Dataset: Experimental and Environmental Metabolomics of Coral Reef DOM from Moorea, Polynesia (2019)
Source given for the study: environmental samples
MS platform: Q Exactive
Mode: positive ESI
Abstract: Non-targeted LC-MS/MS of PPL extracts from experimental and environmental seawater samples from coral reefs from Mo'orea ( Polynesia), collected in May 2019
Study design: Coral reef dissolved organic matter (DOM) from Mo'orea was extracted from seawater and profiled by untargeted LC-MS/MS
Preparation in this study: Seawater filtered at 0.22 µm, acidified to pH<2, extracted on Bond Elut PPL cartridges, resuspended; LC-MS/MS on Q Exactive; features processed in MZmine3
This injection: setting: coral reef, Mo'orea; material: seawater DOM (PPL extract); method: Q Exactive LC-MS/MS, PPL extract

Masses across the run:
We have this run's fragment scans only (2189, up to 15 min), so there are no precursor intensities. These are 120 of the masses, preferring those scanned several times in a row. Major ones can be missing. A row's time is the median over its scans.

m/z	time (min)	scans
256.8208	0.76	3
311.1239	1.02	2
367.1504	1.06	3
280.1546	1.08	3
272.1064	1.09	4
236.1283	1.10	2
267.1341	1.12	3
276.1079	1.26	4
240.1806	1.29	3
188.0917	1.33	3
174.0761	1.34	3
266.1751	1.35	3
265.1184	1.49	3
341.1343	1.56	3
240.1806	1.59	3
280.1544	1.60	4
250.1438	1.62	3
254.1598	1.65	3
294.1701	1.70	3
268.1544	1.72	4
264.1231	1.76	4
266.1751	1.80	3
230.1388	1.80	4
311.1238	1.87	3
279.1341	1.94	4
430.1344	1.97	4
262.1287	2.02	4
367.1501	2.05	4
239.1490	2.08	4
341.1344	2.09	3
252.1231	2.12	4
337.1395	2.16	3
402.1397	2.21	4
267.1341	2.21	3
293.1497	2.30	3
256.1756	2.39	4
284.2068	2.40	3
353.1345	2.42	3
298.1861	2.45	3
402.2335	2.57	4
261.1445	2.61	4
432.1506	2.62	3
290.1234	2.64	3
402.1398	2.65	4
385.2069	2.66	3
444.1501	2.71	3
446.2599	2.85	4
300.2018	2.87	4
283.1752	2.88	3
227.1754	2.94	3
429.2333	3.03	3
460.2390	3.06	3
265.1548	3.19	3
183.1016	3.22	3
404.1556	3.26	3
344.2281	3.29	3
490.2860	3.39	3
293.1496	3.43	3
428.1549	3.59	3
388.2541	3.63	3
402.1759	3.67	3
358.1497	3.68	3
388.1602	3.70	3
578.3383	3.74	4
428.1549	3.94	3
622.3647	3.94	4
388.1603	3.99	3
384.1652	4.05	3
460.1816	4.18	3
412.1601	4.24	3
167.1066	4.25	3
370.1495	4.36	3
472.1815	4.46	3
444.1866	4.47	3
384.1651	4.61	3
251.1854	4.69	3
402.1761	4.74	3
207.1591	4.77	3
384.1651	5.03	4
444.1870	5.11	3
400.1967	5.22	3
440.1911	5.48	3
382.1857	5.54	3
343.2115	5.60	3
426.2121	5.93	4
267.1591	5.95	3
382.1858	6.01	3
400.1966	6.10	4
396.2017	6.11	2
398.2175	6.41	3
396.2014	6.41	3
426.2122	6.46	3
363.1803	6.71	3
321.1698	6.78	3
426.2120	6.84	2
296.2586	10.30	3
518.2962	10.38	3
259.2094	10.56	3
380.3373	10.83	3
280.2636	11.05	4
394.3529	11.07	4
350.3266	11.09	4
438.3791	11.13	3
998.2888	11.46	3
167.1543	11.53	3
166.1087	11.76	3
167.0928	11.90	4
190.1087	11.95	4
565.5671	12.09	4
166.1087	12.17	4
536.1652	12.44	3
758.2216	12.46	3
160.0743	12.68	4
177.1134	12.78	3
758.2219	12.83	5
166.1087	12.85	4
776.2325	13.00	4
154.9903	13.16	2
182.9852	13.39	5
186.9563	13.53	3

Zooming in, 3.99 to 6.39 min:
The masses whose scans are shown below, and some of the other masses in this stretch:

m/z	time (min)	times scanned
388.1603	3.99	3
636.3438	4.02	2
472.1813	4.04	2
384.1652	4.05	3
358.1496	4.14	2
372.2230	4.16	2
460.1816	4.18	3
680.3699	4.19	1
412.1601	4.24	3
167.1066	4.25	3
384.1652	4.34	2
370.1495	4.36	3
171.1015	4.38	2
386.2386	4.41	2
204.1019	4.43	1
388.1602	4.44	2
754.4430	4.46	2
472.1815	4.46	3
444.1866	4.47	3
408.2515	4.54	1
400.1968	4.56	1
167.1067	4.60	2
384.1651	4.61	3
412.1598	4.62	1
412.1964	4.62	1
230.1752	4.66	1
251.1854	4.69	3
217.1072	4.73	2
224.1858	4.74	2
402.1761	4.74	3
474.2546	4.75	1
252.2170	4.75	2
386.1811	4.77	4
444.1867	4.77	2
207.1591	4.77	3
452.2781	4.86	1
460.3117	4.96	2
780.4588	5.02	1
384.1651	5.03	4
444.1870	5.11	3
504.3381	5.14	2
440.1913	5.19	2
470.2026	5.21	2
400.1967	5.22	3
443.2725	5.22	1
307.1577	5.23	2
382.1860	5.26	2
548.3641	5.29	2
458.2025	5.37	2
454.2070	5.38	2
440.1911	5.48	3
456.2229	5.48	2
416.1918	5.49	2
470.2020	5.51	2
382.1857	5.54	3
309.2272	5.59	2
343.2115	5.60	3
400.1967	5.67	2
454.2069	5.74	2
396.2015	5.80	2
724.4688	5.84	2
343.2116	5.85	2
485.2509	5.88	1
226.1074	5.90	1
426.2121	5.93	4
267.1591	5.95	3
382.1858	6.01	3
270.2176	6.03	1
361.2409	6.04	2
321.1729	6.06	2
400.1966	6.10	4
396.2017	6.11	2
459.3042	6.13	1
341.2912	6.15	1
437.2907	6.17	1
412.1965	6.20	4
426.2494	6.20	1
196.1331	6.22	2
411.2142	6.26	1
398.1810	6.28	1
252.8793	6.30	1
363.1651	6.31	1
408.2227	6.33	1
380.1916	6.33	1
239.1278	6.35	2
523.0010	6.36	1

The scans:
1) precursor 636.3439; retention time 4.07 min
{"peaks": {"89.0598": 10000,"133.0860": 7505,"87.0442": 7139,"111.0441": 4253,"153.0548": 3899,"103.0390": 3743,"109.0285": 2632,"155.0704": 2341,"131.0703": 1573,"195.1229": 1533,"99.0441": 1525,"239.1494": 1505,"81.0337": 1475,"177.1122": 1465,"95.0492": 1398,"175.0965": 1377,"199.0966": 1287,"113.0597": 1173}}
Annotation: Ion C26H54NO16+, likely [M+NH4]+ of C26H50O16; structure open. Estimated probability 0.77.
Fragment ions: 239.1494 = C10H23O6+; 199.0966 = C10H15O4+; 195.1229 = C8H19O5+; 177.1122 = C8H17O4+; 175.0965 = C8H15O4+; 155.0704 = C8H11O3+; 153.0548 = C8H9O3+; 133.0860 = C6H13O3+; 131.0703 = C6H11O3+; 113.0597 = C6H9O2+; 111.0441 = C6H7O2+; 109.0285 = C6H5O2+; 103.0390 = C4H7O3+; 99.0441 = C5H7O2+; 95.0492 = C6H7O+; 89.0598 = C4H9O2+; 87.0442 = C4H7O2+; 81.0337 = C5H5O+

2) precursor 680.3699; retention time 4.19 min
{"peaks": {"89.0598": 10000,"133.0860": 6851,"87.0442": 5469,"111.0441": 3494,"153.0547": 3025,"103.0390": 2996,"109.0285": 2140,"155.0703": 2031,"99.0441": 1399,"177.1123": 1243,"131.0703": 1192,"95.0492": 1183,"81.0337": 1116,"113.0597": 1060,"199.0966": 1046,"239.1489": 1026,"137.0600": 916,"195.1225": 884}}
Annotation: Formula candidates: C28H58NO17+ 0.53. If right, neutral C28H54O17, [M+NH4]+. If C28H58NO17+: assigned product ions: 239.1489 C10H23O6+, 199.0966 C10H15O4+, 195.1225 C8H19O5+, 177.1123 C8H17O4+, 155.0703 C8H11O3+, 153.0547 C8H9O3+, 137.0600 C8H9O2+, 133.0860 C6H13O3+, 131.0703 C6H11O3+, 113.0597 C6H9O2+, 111.0441 C6H7O2+, 109.0285 C6H5O2+, 103.0390 C4H7O3+, 99.0441 C5H7O2+, 95.0492 C6H7O+, 89.0598 C4H9O2+, 87.0442 C4H7O2+, 81.0337 C5H5O+.

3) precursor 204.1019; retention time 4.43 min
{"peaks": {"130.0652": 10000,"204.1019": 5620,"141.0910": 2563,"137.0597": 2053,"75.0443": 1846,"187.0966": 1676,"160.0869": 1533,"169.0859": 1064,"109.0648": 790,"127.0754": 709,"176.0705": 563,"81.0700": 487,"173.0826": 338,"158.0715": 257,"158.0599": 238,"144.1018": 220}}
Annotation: Ion C12H14NO2+, likely [M+H]+ of C12H13NO2; structure open. This scan alone may not settle the call. Estimated probability 0.85.
Fragment ions: 204.1019 = C12H14NO2+ precursor; 176.0705 = C10H10NO2+ (loss of C2H4); 137.0597 = C8H9O2+ (loss of C4H5N); 130.0652 = C9H8N+ (loss of C3H6O2); 127.0754 = C7H11O2+ (loss of C5H3N); 109.0648 = C7H9O+ (loss of C5H5NO); 81.0700 = C6H9+; 75.0443 = C3H7O2+
Structure candidates for C12H13NO2 [M+H]+, most likely first: Ethyl 3-indoleacetate, CCOC(=O)Cc1c[nH]c2ccccc12 0.43; something else 0.57

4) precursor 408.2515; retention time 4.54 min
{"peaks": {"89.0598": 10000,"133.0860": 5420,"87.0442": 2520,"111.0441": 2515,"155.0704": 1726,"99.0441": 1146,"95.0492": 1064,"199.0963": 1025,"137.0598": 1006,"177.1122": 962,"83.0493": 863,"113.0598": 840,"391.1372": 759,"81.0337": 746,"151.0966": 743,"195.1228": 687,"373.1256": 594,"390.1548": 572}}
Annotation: By mass alone: 155.0704 C8H11O3+, 151.0966 C6H15O4+, 137.0598 C8H9O2+, 133.0860 C6H13O3+, 113.0598 C6H9O2+, 111.0441 C6H7O2+, 99.0441 C5H7O2+, 95.0492 C6H7O+, 89.0598 C4H9O2+, 87.0442 C4H7O2+, 83.0493 C5H7O+, 81.0337 C5H5O+. Formula candidates: C19H39NO6P+ 0.11.

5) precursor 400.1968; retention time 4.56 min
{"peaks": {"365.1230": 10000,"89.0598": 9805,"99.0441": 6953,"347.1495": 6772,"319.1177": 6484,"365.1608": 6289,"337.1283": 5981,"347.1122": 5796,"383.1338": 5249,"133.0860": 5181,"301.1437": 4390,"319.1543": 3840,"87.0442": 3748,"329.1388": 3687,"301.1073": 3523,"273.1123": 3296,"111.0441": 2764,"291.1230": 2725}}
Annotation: Ion C19H30NO8+, likely [M+NH4]+ of C19H26O8; structure open. Estimated probability 0.99.
Fragment ions: 365.1608 = C19H25O7+ (loss of H2O + NH3); 347.1495 = C19H23O6+ (loss of 2 H2O + NH3); 337.1283 = C17H21O7+; 329.1388 = C19H21O5+; 319.1543 = C18H23O5+; 319.1177 = C17H19O6+; 301.1437 = C18H21O4+; 301.1073 = C17H17O5+; 291.1230 = C16H19O5+; 273.1123 = C16H17O4+; 133.0860 = C6H13O3+; 111.0441 = C6H7O2+; 99.0441 = C5H7O2+; 89.0598 = C4H9O2+; 87.0442 = C4H7O2+

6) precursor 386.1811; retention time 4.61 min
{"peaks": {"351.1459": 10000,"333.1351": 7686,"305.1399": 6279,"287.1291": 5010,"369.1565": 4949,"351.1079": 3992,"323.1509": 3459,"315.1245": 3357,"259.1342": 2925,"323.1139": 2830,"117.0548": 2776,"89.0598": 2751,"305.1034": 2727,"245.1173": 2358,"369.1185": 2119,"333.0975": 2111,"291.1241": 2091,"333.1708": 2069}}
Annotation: Ion C18H28NO8+, likely [M+NH4]+ of C18H24O8; structure open.

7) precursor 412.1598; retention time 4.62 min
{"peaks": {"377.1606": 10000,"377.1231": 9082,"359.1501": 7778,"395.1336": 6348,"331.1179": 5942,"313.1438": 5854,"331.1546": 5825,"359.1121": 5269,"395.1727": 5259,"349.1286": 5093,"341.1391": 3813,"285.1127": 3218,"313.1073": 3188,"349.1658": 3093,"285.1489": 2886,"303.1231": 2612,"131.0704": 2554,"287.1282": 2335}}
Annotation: Ion C19H26NO9+, likely [M+NH4]+ of C19H22O9; structure open. Estimated probability 0.91.
Fragment ions: 395.1336 = C19H23O9+ (loss of NH3); 377.1231 = C19H21O8+ (loss of H2O + NH3); 359.1121 = C19H19O7+ (loss of 2 H2O + NH3); 349.1286 = C18H21O7+ (loss of CH5NO2); 331.1179 = C18H19O6+; 313.1073 = C18H17O5+; 303.1231 = C17H19O5+; 287.1282 = C17H19O4+; 285.1489 = C18H21O3+; 285.1127 = C17H17O4+; 131.0704 = C6H11O3+

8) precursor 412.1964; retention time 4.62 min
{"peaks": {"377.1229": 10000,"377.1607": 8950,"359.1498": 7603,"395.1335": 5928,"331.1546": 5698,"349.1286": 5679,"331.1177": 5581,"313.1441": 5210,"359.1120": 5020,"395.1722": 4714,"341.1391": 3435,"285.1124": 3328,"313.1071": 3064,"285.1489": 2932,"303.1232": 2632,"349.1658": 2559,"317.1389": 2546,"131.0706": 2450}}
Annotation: Ion C20H30NO8+, likely [M+NH4]+ of C20H26O8; structure open. Estimated probability 0.95.
Fragment ions: 377.1607 = C20H25O7+ (loss of H2O + NH3); 359.1498 = C20H23O6+ (loss of 2 H2O + NH3); 349.1658 = C19H25O6+ (loss of CH5NO2); 349.1286 = C18H21O7+; 341.1391 = C20H21O5+; 331.1546 = C19H23O5+; 331.1177 = C18H19O6+; 317.1389 = C18H21O5+; 313.1441 = C19H21O4+; 313.1071 = C18H17O5+; 303.1232 = C17H19O5+; 285.1489 = C18H21O3+; 285.1124 = C17H17O4+; 131.0706 = C6H11O3+

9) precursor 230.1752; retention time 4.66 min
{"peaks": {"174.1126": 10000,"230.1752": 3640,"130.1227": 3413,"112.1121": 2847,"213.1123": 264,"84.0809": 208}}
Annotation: [M+H]+ of C12H23NO3, probably Icaridin, CCC(C)OC(=O)N1CCCCC1CCO. Estimated probability 0.81. Class: Piperidines.
Fragment ions: 230.1752 = C12H24NO3+ precursor; 174.1126 = C8H16NO3+ (*OC(=O)N1CCCCC1CCO); 130.1227 = C7H16NO+ (*N1CCCCC1CCO); 112.1121 = C7H14N+
Structure candidates for C12H23NO3 [M+H]+, most likely first: Icaridin, CCC(C)OC(=O)N1CCCCC1CCO 0.81; something else 0.19

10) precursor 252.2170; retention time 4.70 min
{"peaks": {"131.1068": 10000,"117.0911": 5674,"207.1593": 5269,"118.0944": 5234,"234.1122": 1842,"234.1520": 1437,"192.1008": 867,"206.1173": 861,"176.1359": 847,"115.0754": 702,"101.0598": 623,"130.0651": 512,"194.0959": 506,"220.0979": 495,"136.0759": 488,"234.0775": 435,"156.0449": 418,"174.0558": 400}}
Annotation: Ion C12H30NO4+, likely [M+NH4]+ of C12H26O4; structure open. Estimated probability 0.88.
Fragment ions: 207.1593 = C10H23O4+ (loss of C2H7N); 131.1068 = C7H15O2+; 117.0911 = C6H13O2+; 115.0754 = C6H11O2+; 101.0598 = C5H9O2+

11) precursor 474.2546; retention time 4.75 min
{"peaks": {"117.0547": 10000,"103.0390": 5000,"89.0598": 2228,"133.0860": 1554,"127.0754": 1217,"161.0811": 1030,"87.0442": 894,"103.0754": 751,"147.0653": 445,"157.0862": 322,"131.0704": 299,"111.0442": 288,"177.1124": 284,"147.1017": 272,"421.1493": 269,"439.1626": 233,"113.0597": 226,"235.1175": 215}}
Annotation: Tentatively COC(=O)COCCOCCOCCOCCOCCOCCOCCOCC(=O)O or a related isomer (C19H36O12, [M+NH4]+). Estimated probability 0.51.
Fragment ions: 161.0811 = C7H13O4+; 147.0653 = C6H11O4+; 133.0860 = C6H13O3+; 127.0754 = C7H11O2+; 117.0547 = C5H9O3+; 103.0754 = C5H11O2+; 103.0390 = C4H7O3+; 89.0598 = C4H9O2+; 87.0442 = C4H7O2+
Structure candidates for C19H36O12 [M+NH4]+, most likely first: COC(=O)COCCOCCOCCOCCOCCOCCOCCOCC(=O)O 0.21; something else 0.79

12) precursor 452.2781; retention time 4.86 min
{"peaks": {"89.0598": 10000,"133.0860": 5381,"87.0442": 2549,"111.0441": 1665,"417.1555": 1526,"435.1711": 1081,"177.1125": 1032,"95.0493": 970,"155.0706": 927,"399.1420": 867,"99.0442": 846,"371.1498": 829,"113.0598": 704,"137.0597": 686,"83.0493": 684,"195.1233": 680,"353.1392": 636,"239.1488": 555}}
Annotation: By mass alone: 155.0706 C8H11O3+, 133.0860 C6H13O3+, 113.0598 C6H9O2+, 111.0441 C6H7O2+, 99.0442 C5H7O2+, 95.0493 C6H7O+, 89.0598 C4H9O2+, 87.0442 C4H7O2+, 83.0493 C5H7O+. Formula candidates: C21H43NO7P+ 0.13.

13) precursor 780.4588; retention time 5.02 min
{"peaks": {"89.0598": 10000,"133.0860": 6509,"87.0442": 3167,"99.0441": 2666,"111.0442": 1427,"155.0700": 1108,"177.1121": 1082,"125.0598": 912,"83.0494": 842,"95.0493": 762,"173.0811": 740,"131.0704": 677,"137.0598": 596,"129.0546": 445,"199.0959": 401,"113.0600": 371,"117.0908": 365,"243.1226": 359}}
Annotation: By mass alone: 173.0811 C8H13O4+, 155.0700 C8H11O3+, 137.0598 C8H9O2+, 133.0860 C6H13O3+, 131.0704 C6H11O3+, 125.0598 C7H9O2+, 111.0442 C6H7O2+, 99.0441 C5H7O2+, 95.0493 C6H7O+, 89.0598 C4H9O2+, 87.0442 C4H7O2+, 83.0494 C5H7O+.

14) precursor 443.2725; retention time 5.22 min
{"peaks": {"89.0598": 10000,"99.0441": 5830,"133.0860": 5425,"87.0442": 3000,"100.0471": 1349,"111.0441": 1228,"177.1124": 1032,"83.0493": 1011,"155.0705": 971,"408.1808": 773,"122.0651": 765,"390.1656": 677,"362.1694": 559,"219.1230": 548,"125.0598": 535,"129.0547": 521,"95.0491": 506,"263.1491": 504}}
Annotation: By mass alone: 155.0705 C8H11O3+, 133.0860 C6H13O3+, 129.0547 C6H9O3+, 125.0598 C7H9O2+, 111.0441 C6H7O2+, 99.0441 C5H7O2+, 95.0491 C6H7O+, 89.0598 C4H9O2+, 87.0442 C4H7O2+, 83.0493 C5H7O+.

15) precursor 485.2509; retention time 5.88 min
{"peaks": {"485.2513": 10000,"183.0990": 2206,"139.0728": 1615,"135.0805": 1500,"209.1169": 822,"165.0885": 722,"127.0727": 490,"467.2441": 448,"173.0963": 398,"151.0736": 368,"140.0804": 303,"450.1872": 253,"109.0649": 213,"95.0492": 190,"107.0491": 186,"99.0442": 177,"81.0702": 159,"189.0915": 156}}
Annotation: Formula candidates: C26H38NaO7+ 0.64. If right, neutral C26H38O7, [M+Na]+. If C26H38NaO7+: assigned product ions: 209.1169 C12H17O3+, 189.0915 C12H13O2+, 183.0990 C8H16NaO3+, 173.0963 C12H13O+, 165.0885 C8H14NaO2+, 151.0736 C7H12NaO2+, 139.0728 C6H12NaO2+, 135.0805 C9H11O+, 127.0727 C5H12NaO2+, 109.0649 C7H9O+, 107.0491 C7H7O+, 99.0442 C5H7O2+, 95.0492 C6H7O+, 81.0702 C6H9+.

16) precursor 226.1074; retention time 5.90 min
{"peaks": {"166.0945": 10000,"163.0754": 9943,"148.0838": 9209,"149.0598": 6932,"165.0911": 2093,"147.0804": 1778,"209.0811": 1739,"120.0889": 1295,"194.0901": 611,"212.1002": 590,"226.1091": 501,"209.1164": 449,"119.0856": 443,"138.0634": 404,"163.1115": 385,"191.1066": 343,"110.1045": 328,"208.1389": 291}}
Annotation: The ion is C11H16NO4+. Estimated probability 1.00.
Fragment ions: 226.1091 = C11H16NO4+ precursor; 209.0811 = C11H13O4+ (loss of NH3); 165.0911 = C10H13O2+ (loss of CH3NO2); 163.0754 = C10H11O2+ (loss of CH5NO2); 149.0598 = C9H9O2+ (loss of C2H7NO2); 147.0804 = C10H11O+ (loss of CH5NO3); 119.0856 = C9H11+

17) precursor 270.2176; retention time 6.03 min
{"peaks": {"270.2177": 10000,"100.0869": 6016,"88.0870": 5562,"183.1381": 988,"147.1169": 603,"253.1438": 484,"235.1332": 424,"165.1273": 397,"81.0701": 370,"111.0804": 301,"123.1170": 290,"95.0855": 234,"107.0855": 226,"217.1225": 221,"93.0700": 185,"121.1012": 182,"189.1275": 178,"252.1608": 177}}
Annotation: Ion C14H28N3O2+, likely [M+H]+ of C14H27N3O2; structure open. Estimated probability 0.72.
Fragment ions: 270.2177 = C14H28N3O2+ precursor; 183.1381 = C11H19O2+ (loss of C3H9N3); 165.1273 = C11H17O+; 147.1169 = C11H15+; 123.1170 = C9H15+; 111.0804 = C7H11O+; 100.0869 = C4H10N3+; 88.0870 = C3H10N3+; 81.0701 = C6H9+

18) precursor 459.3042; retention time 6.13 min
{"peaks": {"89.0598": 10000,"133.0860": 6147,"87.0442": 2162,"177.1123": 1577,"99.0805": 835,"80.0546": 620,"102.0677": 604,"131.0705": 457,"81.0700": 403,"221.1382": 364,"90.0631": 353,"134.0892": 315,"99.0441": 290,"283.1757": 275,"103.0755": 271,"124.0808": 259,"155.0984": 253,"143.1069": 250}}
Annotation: By mass alone: 133.0860 C6H13O3+, 99.0805 C6H11O+, 89.0598 C4H9O2+, 87.0442 C4H7O2+.

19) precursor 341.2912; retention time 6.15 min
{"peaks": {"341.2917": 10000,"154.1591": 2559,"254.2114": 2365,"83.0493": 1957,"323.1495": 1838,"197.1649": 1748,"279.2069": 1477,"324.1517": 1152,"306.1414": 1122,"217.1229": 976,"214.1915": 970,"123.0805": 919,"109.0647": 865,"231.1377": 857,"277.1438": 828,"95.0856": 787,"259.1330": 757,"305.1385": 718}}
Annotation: Best ion formula, uncertain: C18H37N4O2+. This scan alone may not settle the call. Estimated probability 0.87.
Fragment ions: 341.2917 = C18H37N4O2+ precursor; 254.2114 = C15H28NO2+ (loss of C3H9N3); 214.1915 = C11H24N3O+; 197.1649 = C11H21N2O+; 154.1591 = C10H20N+; 123.0805 = C8H11O+; 109.0647 = C7H9O+; 95.0856 = C7H11+; 83.0493 = C5H7O+

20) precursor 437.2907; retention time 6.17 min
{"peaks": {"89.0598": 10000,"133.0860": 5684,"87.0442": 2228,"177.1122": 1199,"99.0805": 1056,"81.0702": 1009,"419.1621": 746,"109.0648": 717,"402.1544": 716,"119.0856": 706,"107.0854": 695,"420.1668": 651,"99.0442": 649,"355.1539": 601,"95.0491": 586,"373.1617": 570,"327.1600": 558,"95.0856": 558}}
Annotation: By mass alone: 133.0860 C6H13O3+, 119.0856 C9H11+, 109.0648 C7H9O+, 107.0854 C8H11+, 99.0805 C6H11O+, 99.0442 C5H7O2+, 95.0856 C7H11+, 95.0491 C6H7O+, 89.0598 C4H9O2+, 87.0442 C4H7O2+, 81.0702 C6H9+. Formula candidates: C25H41O6+ 0.24.

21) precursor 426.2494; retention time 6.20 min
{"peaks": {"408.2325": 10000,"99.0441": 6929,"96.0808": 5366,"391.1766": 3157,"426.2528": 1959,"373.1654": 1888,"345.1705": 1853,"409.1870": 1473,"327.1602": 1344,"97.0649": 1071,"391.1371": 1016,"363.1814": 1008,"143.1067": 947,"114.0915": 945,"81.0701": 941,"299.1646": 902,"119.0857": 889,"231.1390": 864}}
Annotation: Best ion formula, uncertain: C22H36NO7+. This scan alone may not settle the call. Estimated probability 0.74.
Fragment ions: 426.2528 = C22H36NO7+ precursor; 363.1814 = C20H27O6+; 345.1705 = C20H25O5+; 327.1602 = C20H23O4+; 299.1646 = C19H23O3+; 231.1390 = C15H19O2+; 143.1067 = C8H15O2+; 119.0857 = C9H11+; 114.0915 = C6H12NO+; 99.0441 = C5H7O2+; 97.0649 = C6H9O+; 96.0808 = C6H10N+; 81.0701 = C6H9+

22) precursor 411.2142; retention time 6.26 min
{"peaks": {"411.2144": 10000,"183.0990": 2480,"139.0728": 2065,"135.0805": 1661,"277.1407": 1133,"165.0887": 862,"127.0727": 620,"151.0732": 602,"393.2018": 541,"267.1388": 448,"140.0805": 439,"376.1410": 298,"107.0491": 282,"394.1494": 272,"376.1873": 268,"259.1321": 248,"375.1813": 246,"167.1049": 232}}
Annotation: Ion C21H27N6O3+, likely [M+H]+ of C21H26N6O3; structure open. Estimated probability 0.88. Class: Benzene and substituted derivatives.
Fragment ions: 411.2144 = C21H27N6O3+ precursor; 277.1407 = C12H17N6O2+; 259.1321 = C16H19O3+; 183.0990 = C6H11N6O+; 167.1049 = C6H11N6+; 165.0887 = C6H9N6+; 135.0805 = C9H11O+; 107.0491 = C7H7O+
Structure candidates for C21H26N6O3 [M+H]+, most likely first: CC(C)(c1ccc(O)cc1)c1ccc(OCC(O)CNc2nc(N)nc(N)n2)cc1 (in silico) 0.21; something else 0.79

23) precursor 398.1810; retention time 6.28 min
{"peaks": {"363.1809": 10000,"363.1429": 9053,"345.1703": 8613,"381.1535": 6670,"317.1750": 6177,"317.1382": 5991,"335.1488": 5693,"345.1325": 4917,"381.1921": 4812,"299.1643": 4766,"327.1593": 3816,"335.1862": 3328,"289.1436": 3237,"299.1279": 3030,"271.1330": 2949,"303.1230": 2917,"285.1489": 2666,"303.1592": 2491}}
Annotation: Ion C19H28NO8+, likely [M+NH4]+ of C19H24O8; structure open. Estimated probability 0.96.
Fragment ions: 381.1535 = C19H25O8+ (loss of NH3); 363.1429 = C19H23O7+ (loss of H2O + NH3); 345.1325 = C19H21O6+ (loss of 2 H2O + NH3); 335.1488 = C18H23O6+ (loss of CH5NO2); 317.1382 = C18H21O5+; 303.1592 = C18H23O4+ (loss of CH5NO4); 303.1230 = C17H19O5+; 299.1279 = C18H19O4+; 289.1436 = C17H21O4+; 285.1489 = C18H21O3+; 271.1330 = C17H19O3+

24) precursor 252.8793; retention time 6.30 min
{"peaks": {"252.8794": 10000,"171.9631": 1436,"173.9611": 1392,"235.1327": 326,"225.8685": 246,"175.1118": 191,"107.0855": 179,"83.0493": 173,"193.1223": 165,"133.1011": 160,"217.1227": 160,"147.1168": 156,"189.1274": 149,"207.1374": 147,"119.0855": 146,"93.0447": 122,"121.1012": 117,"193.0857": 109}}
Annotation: Reads as inorganic or metal-containing ion. This scan alone may not settle the call. Estimated probability 0.78.

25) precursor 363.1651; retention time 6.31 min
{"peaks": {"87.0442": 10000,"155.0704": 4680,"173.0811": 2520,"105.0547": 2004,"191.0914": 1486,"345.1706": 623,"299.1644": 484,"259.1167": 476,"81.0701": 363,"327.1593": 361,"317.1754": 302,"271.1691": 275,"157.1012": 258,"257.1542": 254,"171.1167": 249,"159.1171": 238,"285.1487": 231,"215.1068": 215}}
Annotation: [M+H]+ of C16H26O9; best candidate, uncertain: CC(O)CC(=O)OC(C)CC(=O)OC(C)CC(=O)OC(C)CC(=O)O. Estimated probability 0.50. Class: Carboxylic acids and derivatives.
Fragment ions: 191.0914 = C8H15O5+; 173.0811 = C8H13O4+; 155.0704 = C8H11O3+; 105.0547 = C4H9O3+; 87.0442 = C4H7O2+
Structure candidates for C16H26O9 [M+H]+, most likely first: CC(O)CC(=O)OC(C)CC(=O)OC(C)CC(=O)OC(C)CC(=O)O 0.50; something else 0.50

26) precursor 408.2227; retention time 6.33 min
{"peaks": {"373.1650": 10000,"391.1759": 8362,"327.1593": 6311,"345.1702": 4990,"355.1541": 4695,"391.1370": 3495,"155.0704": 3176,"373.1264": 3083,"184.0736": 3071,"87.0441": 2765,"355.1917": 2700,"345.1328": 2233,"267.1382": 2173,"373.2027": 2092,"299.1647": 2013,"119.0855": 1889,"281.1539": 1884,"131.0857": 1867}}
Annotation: By mass alone: 155.0704 C8H11O3+, 131.0857 C10H11+, 119.0855 C9H11+, 87.0441 C4H7O2+.

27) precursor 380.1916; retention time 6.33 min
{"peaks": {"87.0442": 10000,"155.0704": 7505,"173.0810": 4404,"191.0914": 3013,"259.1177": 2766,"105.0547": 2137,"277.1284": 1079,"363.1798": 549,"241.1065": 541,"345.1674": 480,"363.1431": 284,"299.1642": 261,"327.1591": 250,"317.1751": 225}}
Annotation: Elutes with scan 25, and together they fit one molecule, C16H26O9, as [M+H]+ there and [M+NH4]+ here. [M+NH4]+ of C16H26O9, probably CC(O)CC(=O)OC(C)CC(=O)OC(C)CC(=O)OC(C)CC(=O)O. Estimated probability 0.71.
Fragment ions: 277.1284 = C12H21O7+; 259.1177 = C12H19O6+; 191.0914 = C8H15O5+; 173.0810 = C8H13O4+; 155.0704 = C8H11O3+; 105.0547 = C4H9O3+; 87.0442 = C4H7O2+
Structure candidates for C16H26O9 [M+NH4]+, most likely first: CC(O)CC(=O)OC(C)CC(=O)OC(C)CC(=O)OC(C)CC(=O)O 0.71; something else 0.29

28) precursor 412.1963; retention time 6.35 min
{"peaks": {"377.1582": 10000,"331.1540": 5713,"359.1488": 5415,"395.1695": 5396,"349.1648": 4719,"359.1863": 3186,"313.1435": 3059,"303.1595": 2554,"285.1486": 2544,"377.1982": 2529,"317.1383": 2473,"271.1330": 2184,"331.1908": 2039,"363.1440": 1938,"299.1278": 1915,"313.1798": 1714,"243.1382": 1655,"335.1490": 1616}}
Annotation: Ion C20H30NO8+, likely [M+NH4]+ of C20H26O8; structure open. Estimated probability 0.98.
Fragment ions: 395.1695 = C20H27O8+ (loss of NH3); 363.1440 = C19H23O7+; 359.1488 = C20H23O6+ (loss of 2 H2O + NH3); 349.1648 = C19H25O6+ (loss of CH5NO2); 335.1490 = C18H23O6+ (loss of C2H7NO2); 331.1540 = C19H23O5+; 317.1383 = C18H21O5+; 313.1435 = C19H21O4+; 303.1595 = C18H23O4+; 299.1278 = C18H19O4+; 285.1486 = C18H21O3+; 271.1330 = C17H19O3+; 243.1382 = C16H19O2+

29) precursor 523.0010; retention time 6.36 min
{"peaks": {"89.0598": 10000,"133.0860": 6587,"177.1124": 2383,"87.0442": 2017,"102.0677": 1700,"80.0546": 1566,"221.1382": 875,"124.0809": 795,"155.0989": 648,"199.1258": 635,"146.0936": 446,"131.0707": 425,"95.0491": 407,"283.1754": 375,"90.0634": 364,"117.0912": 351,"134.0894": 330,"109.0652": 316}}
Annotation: By mass alone: 133.0860 C6H13O3+, 89.0598 C4H9O2+, 87.0442 C4H7O2+.

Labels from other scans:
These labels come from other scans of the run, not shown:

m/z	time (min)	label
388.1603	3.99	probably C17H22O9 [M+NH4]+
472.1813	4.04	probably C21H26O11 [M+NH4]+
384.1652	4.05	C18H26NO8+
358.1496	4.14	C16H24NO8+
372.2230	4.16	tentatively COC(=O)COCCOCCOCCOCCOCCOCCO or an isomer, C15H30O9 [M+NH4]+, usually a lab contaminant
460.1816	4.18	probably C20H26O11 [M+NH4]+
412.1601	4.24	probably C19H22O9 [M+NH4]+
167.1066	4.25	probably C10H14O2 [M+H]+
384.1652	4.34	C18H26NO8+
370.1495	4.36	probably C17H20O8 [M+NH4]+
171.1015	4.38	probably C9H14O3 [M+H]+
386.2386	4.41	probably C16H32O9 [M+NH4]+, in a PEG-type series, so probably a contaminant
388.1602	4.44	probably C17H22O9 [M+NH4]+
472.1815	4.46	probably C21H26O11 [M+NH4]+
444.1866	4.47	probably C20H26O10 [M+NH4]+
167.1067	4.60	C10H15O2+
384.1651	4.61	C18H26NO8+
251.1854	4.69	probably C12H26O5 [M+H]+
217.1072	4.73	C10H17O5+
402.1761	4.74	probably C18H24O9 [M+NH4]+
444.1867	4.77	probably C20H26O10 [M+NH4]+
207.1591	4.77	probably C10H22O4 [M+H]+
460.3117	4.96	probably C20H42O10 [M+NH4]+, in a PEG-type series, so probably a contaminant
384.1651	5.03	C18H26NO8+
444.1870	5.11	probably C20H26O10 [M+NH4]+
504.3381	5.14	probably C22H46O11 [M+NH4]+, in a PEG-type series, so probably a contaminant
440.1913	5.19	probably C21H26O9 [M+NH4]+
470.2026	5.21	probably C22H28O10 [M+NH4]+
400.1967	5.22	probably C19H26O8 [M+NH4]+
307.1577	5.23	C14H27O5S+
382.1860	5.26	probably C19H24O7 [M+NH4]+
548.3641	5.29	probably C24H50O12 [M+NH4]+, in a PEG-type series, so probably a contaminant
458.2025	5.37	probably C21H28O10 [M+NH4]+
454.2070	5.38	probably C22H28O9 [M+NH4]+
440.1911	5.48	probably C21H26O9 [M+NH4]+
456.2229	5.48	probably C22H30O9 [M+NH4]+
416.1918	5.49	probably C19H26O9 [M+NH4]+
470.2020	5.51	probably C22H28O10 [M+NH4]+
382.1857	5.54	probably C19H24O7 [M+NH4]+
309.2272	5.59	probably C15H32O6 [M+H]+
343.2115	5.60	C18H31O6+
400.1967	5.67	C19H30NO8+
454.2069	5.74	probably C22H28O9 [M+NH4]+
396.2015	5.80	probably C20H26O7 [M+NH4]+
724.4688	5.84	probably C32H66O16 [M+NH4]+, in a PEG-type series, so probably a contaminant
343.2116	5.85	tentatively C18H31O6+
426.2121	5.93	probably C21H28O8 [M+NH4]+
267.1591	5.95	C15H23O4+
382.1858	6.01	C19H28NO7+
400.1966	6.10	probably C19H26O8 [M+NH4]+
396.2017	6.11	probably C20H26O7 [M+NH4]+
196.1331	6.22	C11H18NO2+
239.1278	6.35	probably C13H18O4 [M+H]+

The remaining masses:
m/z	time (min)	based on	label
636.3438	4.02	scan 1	probably C26H50O16 [M+NH4]+
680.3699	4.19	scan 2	unknown
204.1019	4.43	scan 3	probably C12H13NO2 [M+H]+
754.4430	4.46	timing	probably [2M+NH4]+ of the molecule that gives 386.2386 (C16H32O9), in a PEG-type series, so probably a contaminant
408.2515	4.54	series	likely an ethoxylated polymer, one of a series 44.026 Da apart in neutral mass
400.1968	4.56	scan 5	probably C19H26O8 [M+NH4]+
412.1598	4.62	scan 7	probably C19H22O9 [M+NH4]+
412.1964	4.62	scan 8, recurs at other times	probably C20H26O8 [M+NH4]+ (perhaps background, or a peak's tail)
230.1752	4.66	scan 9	likely Icaridin, C12H23NO3 [M+H]+
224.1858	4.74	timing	probably [M+NH4]+ of the molecule that gives 207.1591 (C10H22O4)
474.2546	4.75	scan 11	tentatively COC(=O)COCCOCCOCCOCCOCCOCCOCCOCC(=O)O or an isomer, C19H36O12 [M+NH4]+, usually a lab contaminant
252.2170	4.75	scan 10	probably C12H26O4 [M+NH4]+
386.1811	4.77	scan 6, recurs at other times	probably C18H24O8 [M+NH4]+ (perhaps background, or a peak's tail)
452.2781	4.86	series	likely an ethoxylated polymer, one of a series 44.026 Da apart in neutral mass
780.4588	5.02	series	likely an ethoxylated polymer, one of a series 44.026 Da apart in neutral mass
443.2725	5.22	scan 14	unknown
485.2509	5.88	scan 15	unknown
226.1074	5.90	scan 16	C11H16NO4+
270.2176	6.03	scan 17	probably C14H27N3O2 [M+H]+
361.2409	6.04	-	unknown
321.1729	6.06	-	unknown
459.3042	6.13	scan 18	unknown
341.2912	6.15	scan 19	tentatively C18H37N4O2+
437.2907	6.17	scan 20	unknown
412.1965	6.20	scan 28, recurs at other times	probably C20H26O8 [M+NH4]+ (perhaps background, or a peak's tail)
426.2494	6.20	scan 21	tentatively C22H36NO7+
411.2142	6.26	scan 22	probably C21H26N6O3 [M+H]+
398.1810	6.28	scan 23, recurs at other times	probably C19H24O8 [M+NH4]+ (perhaps background, or a peak's tail)
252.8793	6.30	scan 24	probably an inorganic or metal-containing ion
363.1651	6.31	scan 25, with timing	probably [M+H]+ of the molecule that gives 380.1916 (C16H26O9)
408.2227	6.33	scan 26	unknown
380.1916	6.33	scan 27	likely CC(O)CC(=O)OC(C)CC(=O)OC(C)CC(=O)OC(C)CC(=O)O, C16H26O9 [M+NH4]+
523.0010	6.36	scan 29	unknown

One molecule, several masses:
- At 4.41 min, 2 masses probably come from one molecule, C16H32O9, in a PEG-type series, so probably a contaminant: 386.2386 [M+NH4]+ and 754.4430 [2M+NH4]+.
- At 4.77 min, 2 masses probably come from one molecule, C10H22O4: 207.1591 [M+H]+ and 224.1858 [M+NH4]+.
- At 6.33 min, 2 masses probably come from one molecule, likely CC(O)CC(=O)OC(C)CC(=O)OC(C)CC(=O)OC(C)CC(=O)O (C16H26O9): 380.1916 [M+NH4]+ and 363.1651 [M+H]+.